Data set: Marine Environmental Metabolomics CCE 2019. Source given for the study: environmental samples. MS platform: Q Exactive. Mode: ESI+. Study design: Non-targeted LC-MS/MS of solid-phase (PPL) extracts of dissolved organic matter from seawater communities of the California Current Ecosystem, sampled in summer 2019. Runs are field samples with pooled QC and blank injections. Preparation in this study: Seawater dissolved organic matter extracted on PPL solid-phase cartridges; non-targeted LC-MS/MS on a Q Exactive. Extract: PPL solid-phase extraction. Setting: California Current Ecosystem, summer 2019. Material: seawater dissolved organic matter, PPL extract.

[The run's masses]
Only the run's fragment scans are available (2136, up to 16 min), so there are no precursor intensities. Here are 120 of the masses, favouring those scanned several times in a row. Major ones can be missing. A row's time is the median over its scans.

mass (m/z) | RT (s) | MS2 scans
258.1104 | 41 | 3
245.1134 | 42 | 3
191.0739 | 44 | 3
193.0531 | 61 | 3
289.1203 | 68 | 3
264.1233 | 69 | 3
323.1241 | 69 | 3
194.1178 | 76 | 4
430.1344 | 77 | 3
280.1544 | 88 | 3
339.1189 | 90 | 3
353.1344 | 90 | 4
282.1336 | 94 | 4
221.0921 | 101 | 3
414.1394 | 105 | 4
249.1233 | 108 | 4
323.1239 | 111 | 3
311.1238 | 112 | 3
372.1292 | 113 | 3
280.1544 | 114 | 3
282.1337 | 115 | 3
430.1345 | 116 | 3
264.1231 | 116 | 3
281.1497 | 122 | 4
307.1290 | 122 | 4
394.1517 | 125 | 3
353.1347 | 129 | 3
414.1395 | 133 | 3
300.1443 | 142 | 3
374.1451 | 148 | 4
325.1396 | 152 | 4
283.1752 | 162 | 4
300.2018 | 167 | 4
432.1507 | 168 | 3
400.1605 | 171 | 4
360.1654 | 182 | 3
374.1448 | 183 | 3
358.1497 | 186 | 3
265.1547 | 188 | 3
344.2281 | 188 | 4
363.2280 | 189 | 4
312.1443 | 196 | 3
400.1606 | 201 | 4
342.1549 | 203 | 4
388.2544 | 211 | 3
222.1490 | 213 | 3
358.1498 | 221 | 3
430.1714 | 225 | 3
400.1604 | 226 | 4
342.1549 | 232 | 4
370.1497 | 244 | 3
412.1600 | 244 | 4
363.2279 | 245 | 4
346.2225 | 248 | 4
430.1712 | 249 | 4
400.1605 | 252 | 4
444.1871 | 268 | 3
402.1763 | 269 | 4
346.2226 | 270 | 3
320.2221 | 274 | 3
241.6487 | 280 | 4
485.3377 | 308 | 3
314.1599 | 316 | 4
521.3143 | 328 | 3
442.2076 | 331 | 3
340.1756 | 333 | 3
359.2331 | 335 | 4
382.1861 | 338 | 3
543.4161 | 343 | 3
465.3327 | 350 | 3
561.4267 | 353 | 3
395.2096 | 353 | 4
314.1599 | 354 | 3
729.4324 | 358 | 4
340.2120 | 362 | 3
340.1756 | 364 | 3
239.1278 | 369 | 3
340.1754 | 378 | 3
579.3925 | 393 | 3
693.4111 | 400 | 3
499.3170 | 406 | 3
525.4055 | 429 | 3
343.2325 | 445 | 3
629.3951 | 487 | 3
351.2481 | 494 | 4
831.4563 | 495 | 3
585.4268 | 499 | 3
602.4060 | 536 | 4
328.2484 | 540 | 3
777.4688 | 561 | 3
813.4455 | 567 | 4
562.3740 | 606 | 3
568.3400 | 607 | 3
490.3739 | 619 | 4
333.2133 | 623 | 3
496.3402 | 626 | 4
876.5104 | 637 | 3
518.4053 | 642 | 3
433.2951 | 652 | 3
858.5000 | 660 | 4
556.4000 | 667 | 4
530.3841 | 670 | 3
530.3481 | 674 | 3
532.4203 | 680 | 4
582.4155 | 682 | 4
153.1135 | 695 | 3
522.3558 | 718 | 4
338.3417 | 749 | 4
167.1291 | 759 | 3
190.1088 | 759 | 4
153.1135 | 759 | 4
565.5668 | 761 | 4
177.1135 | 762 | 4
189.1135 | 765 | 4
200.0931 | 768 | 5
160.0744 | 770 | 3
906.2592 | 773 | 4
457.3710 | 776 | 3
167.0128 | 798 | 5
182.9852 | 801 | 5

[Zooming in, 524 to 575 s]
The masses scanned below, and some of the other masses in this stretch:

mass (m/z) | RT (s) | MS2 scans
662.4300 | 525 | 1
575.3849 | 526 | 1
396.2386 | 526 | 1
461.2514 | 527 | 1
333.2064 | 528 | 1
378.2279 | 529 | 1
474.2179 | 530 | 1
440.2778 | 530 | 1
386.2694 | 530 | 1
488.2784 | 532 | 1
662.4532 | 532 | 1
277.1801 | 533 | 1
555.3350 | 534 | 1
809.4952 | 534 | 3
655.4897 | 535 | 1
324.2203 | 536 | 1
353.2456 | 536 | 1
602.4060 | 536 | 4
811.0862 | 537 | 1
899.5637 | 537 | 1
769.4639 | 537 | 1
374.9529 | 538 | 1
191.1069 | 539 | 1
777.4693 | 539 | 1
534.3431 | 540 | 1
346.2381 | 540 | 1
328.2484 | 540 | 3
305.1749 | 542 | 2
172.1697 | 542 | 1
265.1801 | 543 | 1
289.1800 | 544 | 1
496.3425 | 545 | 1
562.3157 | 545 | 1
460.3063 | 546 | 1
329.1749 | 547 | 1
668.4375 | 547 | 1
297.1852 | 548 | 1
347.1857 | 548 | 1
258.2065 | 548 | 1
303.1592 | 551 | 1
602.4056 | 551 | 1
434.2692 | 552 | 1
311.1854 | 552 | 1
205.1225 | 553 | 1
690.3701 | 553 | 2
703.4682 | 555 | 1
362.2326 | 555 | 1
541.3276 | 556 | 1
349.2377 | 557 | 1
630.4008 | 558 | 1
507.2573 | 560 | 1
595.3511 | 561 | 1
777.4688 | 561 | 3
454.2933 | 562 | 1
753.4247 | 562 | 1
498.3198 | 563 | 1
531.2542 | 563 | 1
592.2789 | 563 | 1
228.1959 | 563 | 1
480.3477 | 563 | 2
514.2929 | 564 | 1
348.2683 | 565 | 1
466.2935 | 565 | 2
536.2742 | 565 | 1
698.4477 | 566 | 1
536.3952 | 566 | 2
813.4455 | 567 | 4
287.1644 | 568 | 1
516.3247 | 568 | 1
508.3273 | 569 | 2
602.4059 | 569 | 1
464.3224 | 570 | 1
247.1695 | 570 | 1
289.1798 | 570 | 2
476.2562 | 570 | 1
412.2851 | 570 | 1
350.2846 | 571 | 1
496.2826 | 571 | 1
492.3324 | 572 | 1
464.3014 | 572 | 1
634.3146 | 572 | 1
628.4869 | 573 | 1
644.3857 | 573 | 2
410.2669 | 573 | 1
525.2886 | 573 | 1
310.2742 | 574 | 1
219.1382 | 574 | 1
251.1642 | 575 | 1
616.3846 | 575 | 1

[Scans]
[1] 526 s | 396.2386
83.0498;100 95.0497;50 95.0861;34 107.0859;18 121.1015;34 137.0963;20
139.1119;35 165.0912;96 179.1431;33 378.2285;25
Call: Ion formula C21H34NO6+; adduct and structure open. Confidence 1.00.
Fragment ions:
- 378.2285: C21H32NO5+ (loss of H2O)
- 179.1431: C12H19O+
- 165.0912: C10H13O2+
- 139.1119: C9H15O+
- 137.0963: C9H13O+
- 121.1015: C9H13+
- 107.0859: C8H11+
- 95.0861: C7H11+
- 95.0497: C6H7O+
- 83.0498: C5H7O+

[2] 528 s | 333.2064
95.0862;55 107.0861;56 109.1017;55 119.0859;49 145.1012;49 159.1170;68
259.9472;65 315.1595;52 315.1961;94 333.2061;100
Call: Ion formula C20H29O4+; adduct and structure open. Confidence 1.00.
Fragment ions:
- 333.2061: C20H29O4+ (precursor)
- 315.1961: C20H27O3+ (loss of H2O)
- 159.1170: C12H15+ (loss of C8H14O4)
- 119.0859: C9H11+
- 109.1017: C8H13+
- 107.0861: C8H11+
- 95.0862: C7H11+

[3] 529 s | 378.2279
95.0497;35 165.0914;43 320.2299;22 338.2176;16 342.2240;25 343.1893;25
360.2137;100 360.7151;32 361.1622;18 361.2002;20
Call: Ion formula probably C21H32NO5+.

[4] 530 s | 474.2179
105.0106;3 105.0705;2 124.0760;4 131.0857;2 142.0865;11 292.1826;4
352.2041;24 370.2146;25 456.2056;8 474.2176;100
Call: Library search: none. Candidate ion formulas, none certain: C22H38NO6P2+, score 0.40. Fragments with one fitting formula: 142.0865 C7H12NO2+, 131.0857 C10H11+, 124.0760 C7H10NO+, 105.0705 C8H9+.

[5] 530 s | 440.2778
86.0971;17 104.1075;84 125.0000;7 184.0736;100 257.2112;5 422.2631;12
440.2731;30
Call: lysophosphatidylcholine; LPC 12:0; C20H42NO7P; [M+H]+.
Fragment ions:
- 257.2112: C15H29O3+ (loss of C5H14NO4P)
- 184.0736: C5H15NO4P+
- 125.0000: C2H6O4P+
- 104.1075: C5H14NO+
- 86.0971: C5H12N+

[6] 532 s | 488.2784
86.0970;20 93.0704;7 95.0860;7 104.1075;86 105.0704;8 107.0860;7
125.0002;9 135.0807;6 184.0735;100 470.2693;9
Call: lysophosphatidylcholine; LPC 16:4; C24H42NO7P; [M+H]+.
Fragment ions:
- 470.2693: C24H41NO6P+ (loss of H2O)
- 184.0735: C5H15NO4P+
- 135.0807: C9H11O+
- 125.0002: C2H6O4P+
- 107.0860: C8H11+
- 105.0704: C8H9+
- 104.1075: C5H14NO+
- 95.0860: C7H11+
- 93.0704: C7H9+
- 86.0970: C5H12N+

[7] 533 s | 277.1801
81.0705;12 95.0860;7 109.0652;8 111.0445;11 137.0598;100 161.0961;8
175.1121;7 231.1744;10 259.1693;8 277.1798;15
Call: Ion formula C17H25O3+; adduct and structure open. Confidence 1.00.
Fragment ions:
- 277.1798: C17H25O3+ (precursor)
- 259.1693: C17H23O2+ (loss of H2O)
- 231.1744: C16H23O+ (loss of CH2O2)
- 175.1121: C12H15O+ (loss of C5H10O2)
- 161.0961: C11H13O+ (loss of C6H12O2)
- 137.0598: C8H9O2+ (loss of C9H16O)
- 111.0445: C6H7O2+ (loss of C11H18O)
- 109.0652: C7H9O+ (loss of C10H16O2)
- 95.0860: C7H11+ (loss of C10H14O3)
- 81.0705: C6H9+ (loss of C11H16O3)

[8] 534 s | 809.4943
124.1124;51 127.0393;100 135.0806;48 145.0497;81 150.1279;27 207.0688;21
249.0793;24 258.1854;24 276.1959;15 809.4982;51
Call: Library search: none. No formula scored well. Fragments with one fitting formula: 150.1279 C10H16N+, 135.0806 C9H11O+, 127.0393 C6H7O3+, 124.1124 C8H14N+.

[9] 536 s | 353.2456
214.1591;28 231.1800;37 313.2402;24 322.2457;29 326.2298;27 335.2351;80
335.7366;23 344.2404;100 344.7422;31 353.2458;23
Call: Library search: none. No formula scored well. Precursor loses H2O to 335.2351.

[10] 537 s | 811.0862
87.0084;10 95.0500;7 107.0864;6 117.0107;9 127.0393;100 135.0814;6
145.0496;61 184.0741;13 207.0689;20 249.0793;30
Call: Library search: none. No formula scored well. Fragments with one fitting formula: 135.0814 C9H11O+, 127.0393 C6H7O3+, 107.0864 C8H11+, 95.0500 C6H7O+, 87.0084 C3H3O3+.

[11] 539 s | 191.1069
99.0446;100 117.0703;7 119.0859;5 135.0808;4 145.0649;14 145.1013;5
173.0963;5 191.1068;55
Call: Ion formula C12H15O2+; adduct and structure open. Confidence 1.00.
Fragment ions:
- 191.1068: C12H15O2+ (precursor)
- 173.0963: C12H13O+ (loss of H2O)
- 145.0649: C10H9O+ (loss of C2H6O)
- 135.0808: C9H11O+ (loss of C3H4O)
- 119.0859: C9H11+ (loss of C3H4O2)
- 117.0703: C9H9+ (loss of C3H6O2)
- 99.0446: C5H7O2+ (loss of C7H8)

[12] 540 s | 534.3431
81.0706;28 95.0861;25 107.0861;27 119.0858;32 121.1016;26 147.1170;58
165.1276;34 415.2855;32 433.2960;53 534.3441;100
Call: Formula C30H47NO7 ([M+H]+), rings plus double bonds: 8. No structure assigned.
Fragment ions:
- 534.3441: C30H48NO7+ (precursor)
- 433.2960: C26H41O5+ (loss of C4H7NO2)
- 415.2855: C26H39O4+ (loss of C4H9NO3)
- 165.1276: C11H17O+
- 147.1170: C11H15+
- 121.1016: C9H13+
- 119.0858: C9H11+
- 107.0861: C8H11+
- 95.0861: C7H11+
- 81.0706: C6H9+

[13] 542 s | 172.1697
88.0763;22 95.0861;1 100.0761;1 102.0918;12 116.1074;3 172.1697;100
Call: Ion C10H22NO+, likely [M+H]+ of C10H21NO; structure open. Confidence 1.00.
Fragment ions:
- 172.1697: C10H22NO+ (precursor)
- 116.1074: C6H14NO+ (loss of C4H8)
- 102.0918: C5H12NO+ (loss of C5H10)
- 100.0761: C5H10NO+ (loss of C5H12)
- 95.0861: C7H11+
- 88.0763: C4H10NO+ (loss of C6H12)
Candidates for C10H21NO [M+H]+, with the chance of each:
- Decanamide, CCCCCCCCCC(N)=O 0.20
- something else 0.80

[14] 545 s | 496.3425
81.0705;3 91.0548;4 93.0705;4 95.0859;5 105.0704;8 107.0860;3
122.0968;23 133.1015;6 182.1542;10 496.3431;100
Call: Ion formula probably C31H46NO4+. This ion alone may not settle the call. Confidence 0.61.
Fragment ions:
- 496.3431: C31H46NO4+ (precursor)
- 182.1542: C11H20NO+
- 122.0968: C8H12N+
- 107.0860: C8H11+
- 105.0704: C8H9+
- 95.0859: C7H11+
- 93.0705: C7H9+
- 91.0548: C7H7+
- 81.0705: C6H9+

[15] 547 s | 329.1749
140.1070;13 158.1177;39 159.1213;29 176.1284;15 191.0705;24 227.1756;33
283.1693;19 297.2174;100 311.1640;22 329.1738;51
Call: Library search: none. No formula scored well. Precursor loses CH2O2 to 283.1693. Fragments with one fitting formula: 158.1177 C8H16NO2+, 140.1070 C8H14NO+.

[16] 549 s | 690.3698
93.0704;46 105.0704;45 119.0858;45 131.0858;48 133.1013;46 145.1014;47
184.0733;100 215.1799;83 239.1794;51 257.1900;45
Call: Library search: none. No formula scored well. Fragments with one fitting formula: 131.0858 C10H11+, 119.0858 C9H11+, 105.0704 C8H9+, 93.0704 C7H9+.

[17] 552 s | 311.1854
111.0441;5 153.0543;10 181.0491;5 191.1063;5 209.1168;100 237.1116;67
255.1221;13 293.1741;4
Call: Ion formula C17H27O5+; adduct and structure open. A better scan would help confirm this.

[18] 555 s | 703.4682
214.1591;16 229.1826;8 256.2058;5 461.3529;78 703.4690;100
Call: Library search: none. Candidate ion formulas, none certain: C43H63N2O6+, score 0.79. If right, neutral C43H62N2O6, [M+H]+. Assuming C43H63N2O6+: fragment formulas: 461.3529 C31H45N2O+, 214.1591 C15H20N+.

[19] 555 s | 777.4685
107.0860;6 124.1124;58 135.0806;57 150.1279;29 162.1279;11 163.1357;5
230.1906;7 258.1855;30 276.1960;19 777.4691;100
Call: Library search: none. No formula scored well. Fragments with one fitting formula: 162.1279 C11H16N+, 150.1279 C10H16N+, 135.0806 C9H11O+, 124.1124 C8H14N+, 107.0860 C8H11+.

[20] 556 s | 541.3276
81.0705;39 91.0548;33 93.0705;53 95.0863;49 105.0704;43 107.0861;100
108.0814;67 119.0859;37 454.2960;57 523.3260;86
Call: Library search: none. No formula scored well. Fragments with one fitting formula: 119.0859 C9H11+, 108.0814 C7H10N+, 107.0861 C8H11+, 105.0704 C8H9+, 95.0863 C7H11+, 93.0705 C7H9+, 91.0548 C7H7+, 81.0705 C6H9+. Often a marker: 91.0548 (benzyl or tropylium); isomers are possible.

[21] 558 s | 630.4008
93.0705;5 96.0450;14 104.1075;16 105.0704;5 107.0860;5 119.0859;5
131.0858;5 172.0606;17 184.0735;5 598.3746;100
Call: Ion formula probably C36H56NO8+. Confidence 0.88.
Fragment ions:
- 598.3746: C35H52NO7+ (loss of CH4O)
- 172.0606: C7H10NO4+
- 131.0858: C10H11+
- 119.0859: C9H11+
- 107.0860: C8H11+
- 105.0704: C8H9+
- 104.1075: C5H14NO+
- 96.0450: C5H6NO+
- 93.0705: C7H9+

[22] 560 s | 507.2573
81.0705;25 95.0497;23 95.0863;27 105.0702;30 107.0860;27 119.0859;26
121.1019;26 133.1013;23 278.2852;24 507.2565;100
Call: A weak lead: MGMG 16:4, C25H40O9, [M+Na]+. This ion alone may not settle the call. Confidence 0.51.
Fragment ions:
- 507.2565: C25H40NaO9+ (precursor)
- 121.1019: C9H13+
- 119.0859: C9H11+
- 107.0860: C8H11+
- 105.0702: C8H9+
- 95.0863: C7H11+
- 95.0497: C6H7O+
- 81.0705: C6H9+

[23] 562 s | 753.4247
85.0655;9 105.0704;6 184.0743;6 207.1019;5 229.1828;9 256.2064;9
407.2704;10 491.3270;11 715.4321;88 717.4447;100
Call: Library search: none. No formula scored well. Fragments with one fitting formula: 105.0704 C8H9+, 85.0655 C5H9O+.

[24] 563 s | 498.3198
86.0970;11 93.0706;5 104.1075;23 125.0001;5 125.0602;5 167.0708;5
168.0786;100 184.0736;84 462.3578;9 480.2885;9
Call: Ion C23H49NO8P+, likely [M+H]+ of C23H48NO8P; structure open. Confidence 0.84. Likely class: Glycerophospholipids. A better scan would help confirm this.
Fragment ions:
- 184.0736: C5H15NO4P+
- 168.0786: C5H15NO3P+
- 167.0708: C9H11O3+
- 125.0602: C7H9O2+
- 125.0001: C2H6O4P+
- 104.1075: C5H14NO+
- 93.0706: C7H9+
- 86.0970: C5H12N+

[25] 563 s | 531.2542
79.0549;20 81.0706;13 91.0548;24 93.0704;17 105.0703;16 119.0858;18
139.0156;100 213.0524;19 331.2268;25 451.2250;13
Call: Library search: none. No formula scored well. Fragments with one fitting formula: 119.0858 C9H11+, 105.0703 C8H9+, 93.0704 C7H9+, 91.0548 C7H7+, 81.0706 C6H9+, 79.0549 C6H7+. Often a marker: 91.0548 (benzyl or tropylium); isomers are possible.

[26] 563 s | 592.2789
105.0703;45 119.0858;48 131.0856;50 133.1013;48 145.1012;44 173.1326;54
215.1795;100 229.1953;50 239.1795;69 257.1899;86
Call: Ion formula probably C25H47NNaO11S+. This ion alone may not settle the call. Confidence 0.80.
Fragment ions:
- 239.1795: C18H23+
- 229.1953: C17H25+
- 215.1795: C16H23+
- 173.1326: C13H17+
- 131.0856: C10H11+
- 119.0858: C9H11+
- 105.0703: C8H9+

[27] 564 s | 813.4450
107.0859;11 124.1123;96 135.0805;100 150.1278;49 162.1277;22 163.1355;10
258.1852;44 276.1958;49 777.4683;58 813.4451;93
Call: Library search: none. No formula scored well. Fragments with one fitting formula: 150.1278 C10H16N+, 135.0805 C9H11O+, 124.1123 C8H14N+, 107.0859 C8H11+.

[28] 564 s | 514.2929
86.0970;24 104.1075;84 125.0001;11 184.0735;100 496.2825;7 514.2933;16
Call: [M+H]+ of LPC 18:5, C26H44NO7P (rule-based lipid annotation).
Fragment ions:
- 514.2933: C26H45NO7P+ (precursor)
- 496.2825: C26H43NO6P+ (loss of H2O)
- 184.0735: C5H15NO4P+
- 125.0001: C2H6O4P+
- 104.1075: C5H14NO+
- 86.0970: C5H12N+

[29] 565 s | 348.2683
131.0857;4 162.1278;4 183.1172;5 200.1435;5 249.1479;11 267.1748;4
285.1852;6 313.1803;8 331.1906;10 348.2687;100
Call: Ion formula probably C25H34N+. This ion alone may not settle the call. Confidence 0.64.
Fragment ions:
- 348.2687: C25H34N+ (precursor)
- 200.1435: C14H18N+ (loss of C11H16)
- 183.1172: C14H15+ (loss of C11H19N)
- 162.1278: C11H16N+ (loss of C14H18)
- 131.0857: C10H11+

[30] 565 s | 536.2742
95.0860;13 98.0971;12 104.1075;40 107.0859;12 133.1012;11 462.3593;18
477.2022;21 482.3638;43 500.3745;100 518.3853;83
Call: Comes out with scan 28, and together they fit one molecule, C26H44NO7P, as [M+H]+ there and [M+Na]+ here. From this scan alone: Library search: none. No formula scored well. Precursor loses C3H9N to 477.2022. Fragments with one fitting formula: 107.0859 C8H11+, 104.1075 C5H14NO+, 98.0971 C6H12N+, 95.0860 C7H11+. Often a marker: 104.1075 (choline); isomers are possible.

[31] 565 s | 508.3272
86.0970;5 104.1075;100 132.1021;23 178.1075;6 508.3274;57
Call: [M+H]+ of C28H45NO7; probably CCC=CCC=CCC=CCC=CCC=CCC(=O)OCC(O)COC(OCC[N+](C)(C)C)C(=O)[O-] or a near isomer. Confidence 0.71.
Fragment ions:
- 508.3274: C28H46NO7+ (precursor)
- 178.1075: C7H16NO4+
- 132.1021: C6H14NO2+
- 104.1075: C5H14NO+
- 86.0970: C5H12N+

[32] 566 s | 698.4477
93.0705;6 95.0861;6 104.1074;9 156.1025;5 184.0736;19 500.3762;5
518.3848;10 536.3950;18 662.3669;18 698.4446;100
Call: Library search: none. No formula scored well. Precursor loses C6H10O5 to 536.3950, C6H12O6 to 518.3848. Fragments with one fitting formula: 156.1025 C8H14NO2+, 104.1074 C5H14NO+, 95.0861 C7H11+, 93.0705 C7H9+. Often a marker: 104.1074 (choline); isomers are possible.

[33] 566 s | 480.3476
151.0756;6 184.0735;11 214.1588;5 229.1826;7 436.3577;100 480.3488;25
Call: Ion formula probably C31H46NO3+. Confidence 0.67.
Fragment ions:
- 480.3488: C31H46NO3+ (precursor)
- 436.3577: C30H46NO+ (loss of CO2)
- 214.1588: C15H20N+
- 151.0756: C9H11O2+
Candidates for C31H45NO3 [M+H]+, with the chance of each:
- CC1(C)CCC2(C(=O)O)CCC3(C)C(=CCC4C5(C)Cc6cnoc6C(C)(C)C5CCC43C)C2C1 0.27
- CC1CCC2(C(=O)O)CCC3(C)C(=CCC4C5(C)Cc6cnoc6C(C)(C)C5CCC43C)C2C1C 0.14
- something else 0.59

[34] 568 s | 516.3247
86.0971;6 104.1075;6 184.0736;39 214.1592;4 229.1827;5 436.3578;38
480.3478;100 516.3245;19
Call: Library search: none. No formula scored well. Fragments with one fitting formula: 104.1075 C5H14NO+, 86.0971 C5H12N+.

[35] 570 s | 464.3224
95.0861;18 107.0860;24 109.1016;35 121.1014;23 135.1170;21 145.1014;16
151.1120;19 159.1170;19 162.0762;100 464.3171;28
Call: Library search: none. Candidate ion formulas, none certain: C23H46NO8+, score 0.74. Assuming C23H46NO8+: fragments: 162.0762 C6H12NO4+, 159.1170 C12H15+, 151.1120 C10H15O+, 135.1170 C10H15+, 121.1014 C9H13+, 109.1016 C8H13+, 107.0860 C8H11+, 95.0861 C7H11+.

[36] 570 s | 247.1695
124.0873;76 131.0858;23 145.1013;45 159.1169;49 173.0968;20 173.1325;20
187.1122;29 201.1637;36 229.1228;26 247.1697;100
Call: Ion formula C16H23O2+; adduct and structure open. Confidence 1.00.
Fragment ions:
- 247.1697: C16H23O2+ (precursor)
- 201.1637: C15H21+ (loss of CH2O2)
- 187.1122: C13H15O+ (loss of C3H8O)
- 173.1325: C13H17+ (loss of C3H6O2)
- 173.0968: C12H13O+ (loss of C4H10O)
- 159.1169: C12H15+ (loss of C4H8O2)
- 131.0858: C10H11+ (loss of C6H12O2)

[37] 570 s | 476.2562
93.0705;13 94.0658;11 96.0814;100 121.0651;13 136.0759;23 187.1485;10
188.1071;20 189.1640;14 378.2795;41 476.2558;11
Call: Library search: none. Candidate ion formulas, none certain: C26H39NO5P+, score 0.37. Precursor loses H3PO4 to 378.2795. Fragments with one fitting formula: 136.0759 C8H10NO+, 121.0651 C8H9O+, 96.0814 C6H10N+, 94.0658 C6H8N+, 93.0705 C7H9+. Often a marker: 136.0759 (tyrosine immonium); isomers are possible.

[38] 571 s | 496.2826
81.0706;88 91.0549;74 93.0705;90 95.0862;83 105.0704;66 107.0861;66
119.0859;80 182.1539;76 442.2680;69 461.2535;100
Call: Ion formula probably C26H43NO6P+. This ion alone may not settle the call. Confidence 0.76.
Fragment ions:
- 182.1539: C11H20NO+
- 119.0859: C9H11+
- 107.0861: C8H11+
- 105.0704: C8H9+
- 95.0862: C7H11+
- 93.0705: C7H9+
- 91.0549: C7H7+
- 81.0706: C6H9+

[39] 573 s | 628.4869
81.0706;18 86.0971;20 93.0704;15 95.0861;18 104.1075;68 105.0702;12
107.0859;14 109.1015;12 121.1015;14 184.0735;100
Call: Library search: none. No formula scored well. Fragments with one fitting formula: 121.1015 C9H13+, 109.1015 C8H13+, 107.0859 C8H11+, 105.0702 C8H9+, 104.1075 C5H14NO+, 95.0861 C7H11+, 93.0704 C7H9+, 86.0971 C5H12N+, 81.0706 C6H9+. Often a marker: 104.1075 (choline); isomers are possible.

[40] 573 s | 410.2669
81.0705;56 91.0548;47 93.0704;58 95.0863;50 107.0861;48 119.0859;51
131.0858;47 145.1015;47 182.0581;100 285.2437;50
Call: Ion C19H41NO6P+, likely [M+H]+ of C19H40NO6P; structure open. A better scan would help confirm this. Confidence 0.85.
Fragment ions:
- 285.2437: C17H33O3+ (loss of C2H8NO3P)
- 182.0581: C5H13NO4P+
- 131.0858: C10H11+
- 119.0859: C9H11+
- 107.0861: C8H11+
- 95.0863: C7H11+
- 93.0704: C7H9+
- 91.0548: C7H7+
- 81.0705: C6H9+

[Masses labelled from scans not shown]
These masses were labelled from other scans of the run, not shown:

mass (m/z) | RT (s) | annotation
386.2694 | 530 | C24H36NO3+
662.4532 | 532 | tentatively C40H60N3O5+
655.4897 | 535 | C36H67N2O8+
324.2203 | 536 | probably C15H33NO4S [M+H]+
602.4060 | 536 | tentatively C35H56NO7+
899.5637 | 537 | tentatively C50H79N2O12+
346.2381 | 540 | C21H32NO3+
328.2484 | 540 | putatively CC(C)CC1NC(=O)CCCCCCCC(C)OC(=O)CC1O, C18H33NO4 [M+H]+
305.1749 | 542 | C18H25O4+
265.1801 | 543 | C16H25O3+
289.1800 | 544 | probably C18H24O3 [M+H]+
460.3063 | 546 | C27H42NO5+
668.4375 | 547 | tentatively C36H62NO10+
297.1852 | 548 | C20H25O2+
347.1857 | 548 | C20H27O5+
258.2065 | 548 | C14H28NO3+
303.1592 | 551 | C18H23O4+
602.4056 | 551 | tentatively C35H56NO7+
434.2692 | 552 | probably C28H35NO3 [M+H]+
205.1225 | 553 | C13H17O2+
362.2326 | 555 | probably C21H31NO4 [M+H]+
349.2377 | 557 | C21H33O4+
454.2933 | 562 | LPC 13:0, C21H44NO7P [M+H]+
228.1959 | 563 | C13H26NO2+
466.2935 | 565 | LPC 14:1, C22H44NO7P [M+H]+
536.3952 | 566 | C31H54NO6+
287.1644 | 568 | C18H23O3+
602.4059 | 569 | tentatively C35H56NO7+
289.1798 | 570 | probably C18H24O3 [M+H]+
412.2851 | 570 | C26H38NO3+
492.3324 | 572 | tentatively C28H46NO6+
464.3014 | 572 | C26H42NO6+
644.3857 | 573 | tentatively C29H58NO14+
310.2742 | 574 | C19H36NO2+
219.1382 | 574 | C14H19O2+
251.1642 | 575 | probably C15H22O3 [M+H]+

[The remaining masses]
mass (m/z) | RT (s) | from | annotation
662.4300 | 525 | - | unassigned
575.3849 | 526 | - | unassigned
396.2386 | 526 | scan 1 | C21H34NO6+
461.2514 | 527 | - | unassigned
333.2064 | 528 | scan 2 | C20H29O4+
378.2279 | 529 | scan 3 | tentatively C21H32NO5+
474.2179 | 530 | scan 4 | unassigned
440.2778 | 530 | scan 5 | LPC 12:0, C20H42NO7P [M+H]+
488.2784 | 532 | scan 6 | LPC 16:4, C24H42NO7P [M+H]+
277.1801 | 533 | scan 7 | C17H25O3+
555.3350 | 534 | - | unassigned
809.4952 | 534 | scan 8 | unassigned
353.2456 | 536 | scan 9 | unassigned
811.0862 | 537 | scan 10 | unassigned
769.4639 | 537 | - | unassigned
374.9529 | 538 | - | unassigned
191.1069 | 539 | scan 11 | C12H15O2+
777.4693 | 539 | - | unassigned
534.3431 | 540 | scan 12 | probably C30H47NO7 [M+H]+
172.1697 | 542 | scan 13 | probably C10H21NO [M+H]+
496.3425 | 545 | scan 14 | tentatively C31H46NO4+
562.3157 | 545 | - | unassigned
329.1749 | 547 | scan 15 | unassigned
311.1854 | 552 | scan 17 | probably C17H27O5+
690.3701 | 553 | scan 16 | unassigned
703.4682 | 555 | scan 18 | unassigned
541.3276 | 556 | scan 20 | unassigned
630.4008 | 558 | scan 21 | tentatively C36H56NO8+
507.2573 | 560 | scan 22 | tentatively MGMG 16:4, C25H40O9 [M+Na]+
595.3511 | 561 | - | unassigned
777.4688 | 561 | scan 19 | unassigned
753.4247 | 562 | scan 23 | unassigned
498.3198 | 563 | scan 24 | probably C23H48NO8P [M+H]+
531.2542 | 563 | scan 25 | unassigned
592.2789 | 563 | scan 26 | tentatively C25H47NNaO11S+
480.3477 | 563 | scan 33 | tentatively C31H46NO3+
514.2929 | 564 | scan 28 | LPC 18:5, C26H44NO7P [M+H]+
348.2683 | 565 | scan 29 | tentatively C25H34N+
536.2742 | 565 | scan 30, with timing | probably [M+Na]+ of the molecule that gives 514.2929 (LPC 18:5)
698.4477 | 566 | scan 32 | unassigned
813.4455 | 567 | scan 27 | unassigned
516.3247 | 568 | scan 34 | unassigned
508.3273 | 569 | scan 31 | likely CCC=CCC=CCC=CCC=CCC=CCC(=O)OCC(O)COC(OCC[N+](C)(C)C)C(=O)[O-] or an isomer, C28H45NO7 [M+H]+
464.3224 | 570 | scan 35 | unassigned
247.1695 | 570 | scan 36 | C16H23O2+
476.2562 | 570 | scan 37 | unassigned
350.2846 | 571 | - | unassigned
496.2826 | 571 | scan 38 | tentatively C26H43NO6P+
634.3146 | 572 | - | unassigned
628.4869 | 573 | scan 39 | unassigned
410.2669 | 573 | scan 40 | probably C19H40NO6P [M+H]+
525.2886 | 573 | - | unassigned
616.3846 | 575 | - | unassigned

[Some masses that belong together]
- At 564 s, 2 masses probably come from one molecule, LPC 18:5 (C26H44NO7P): 514.2929 [M+H]+ and 536.2742 [M+Na]+.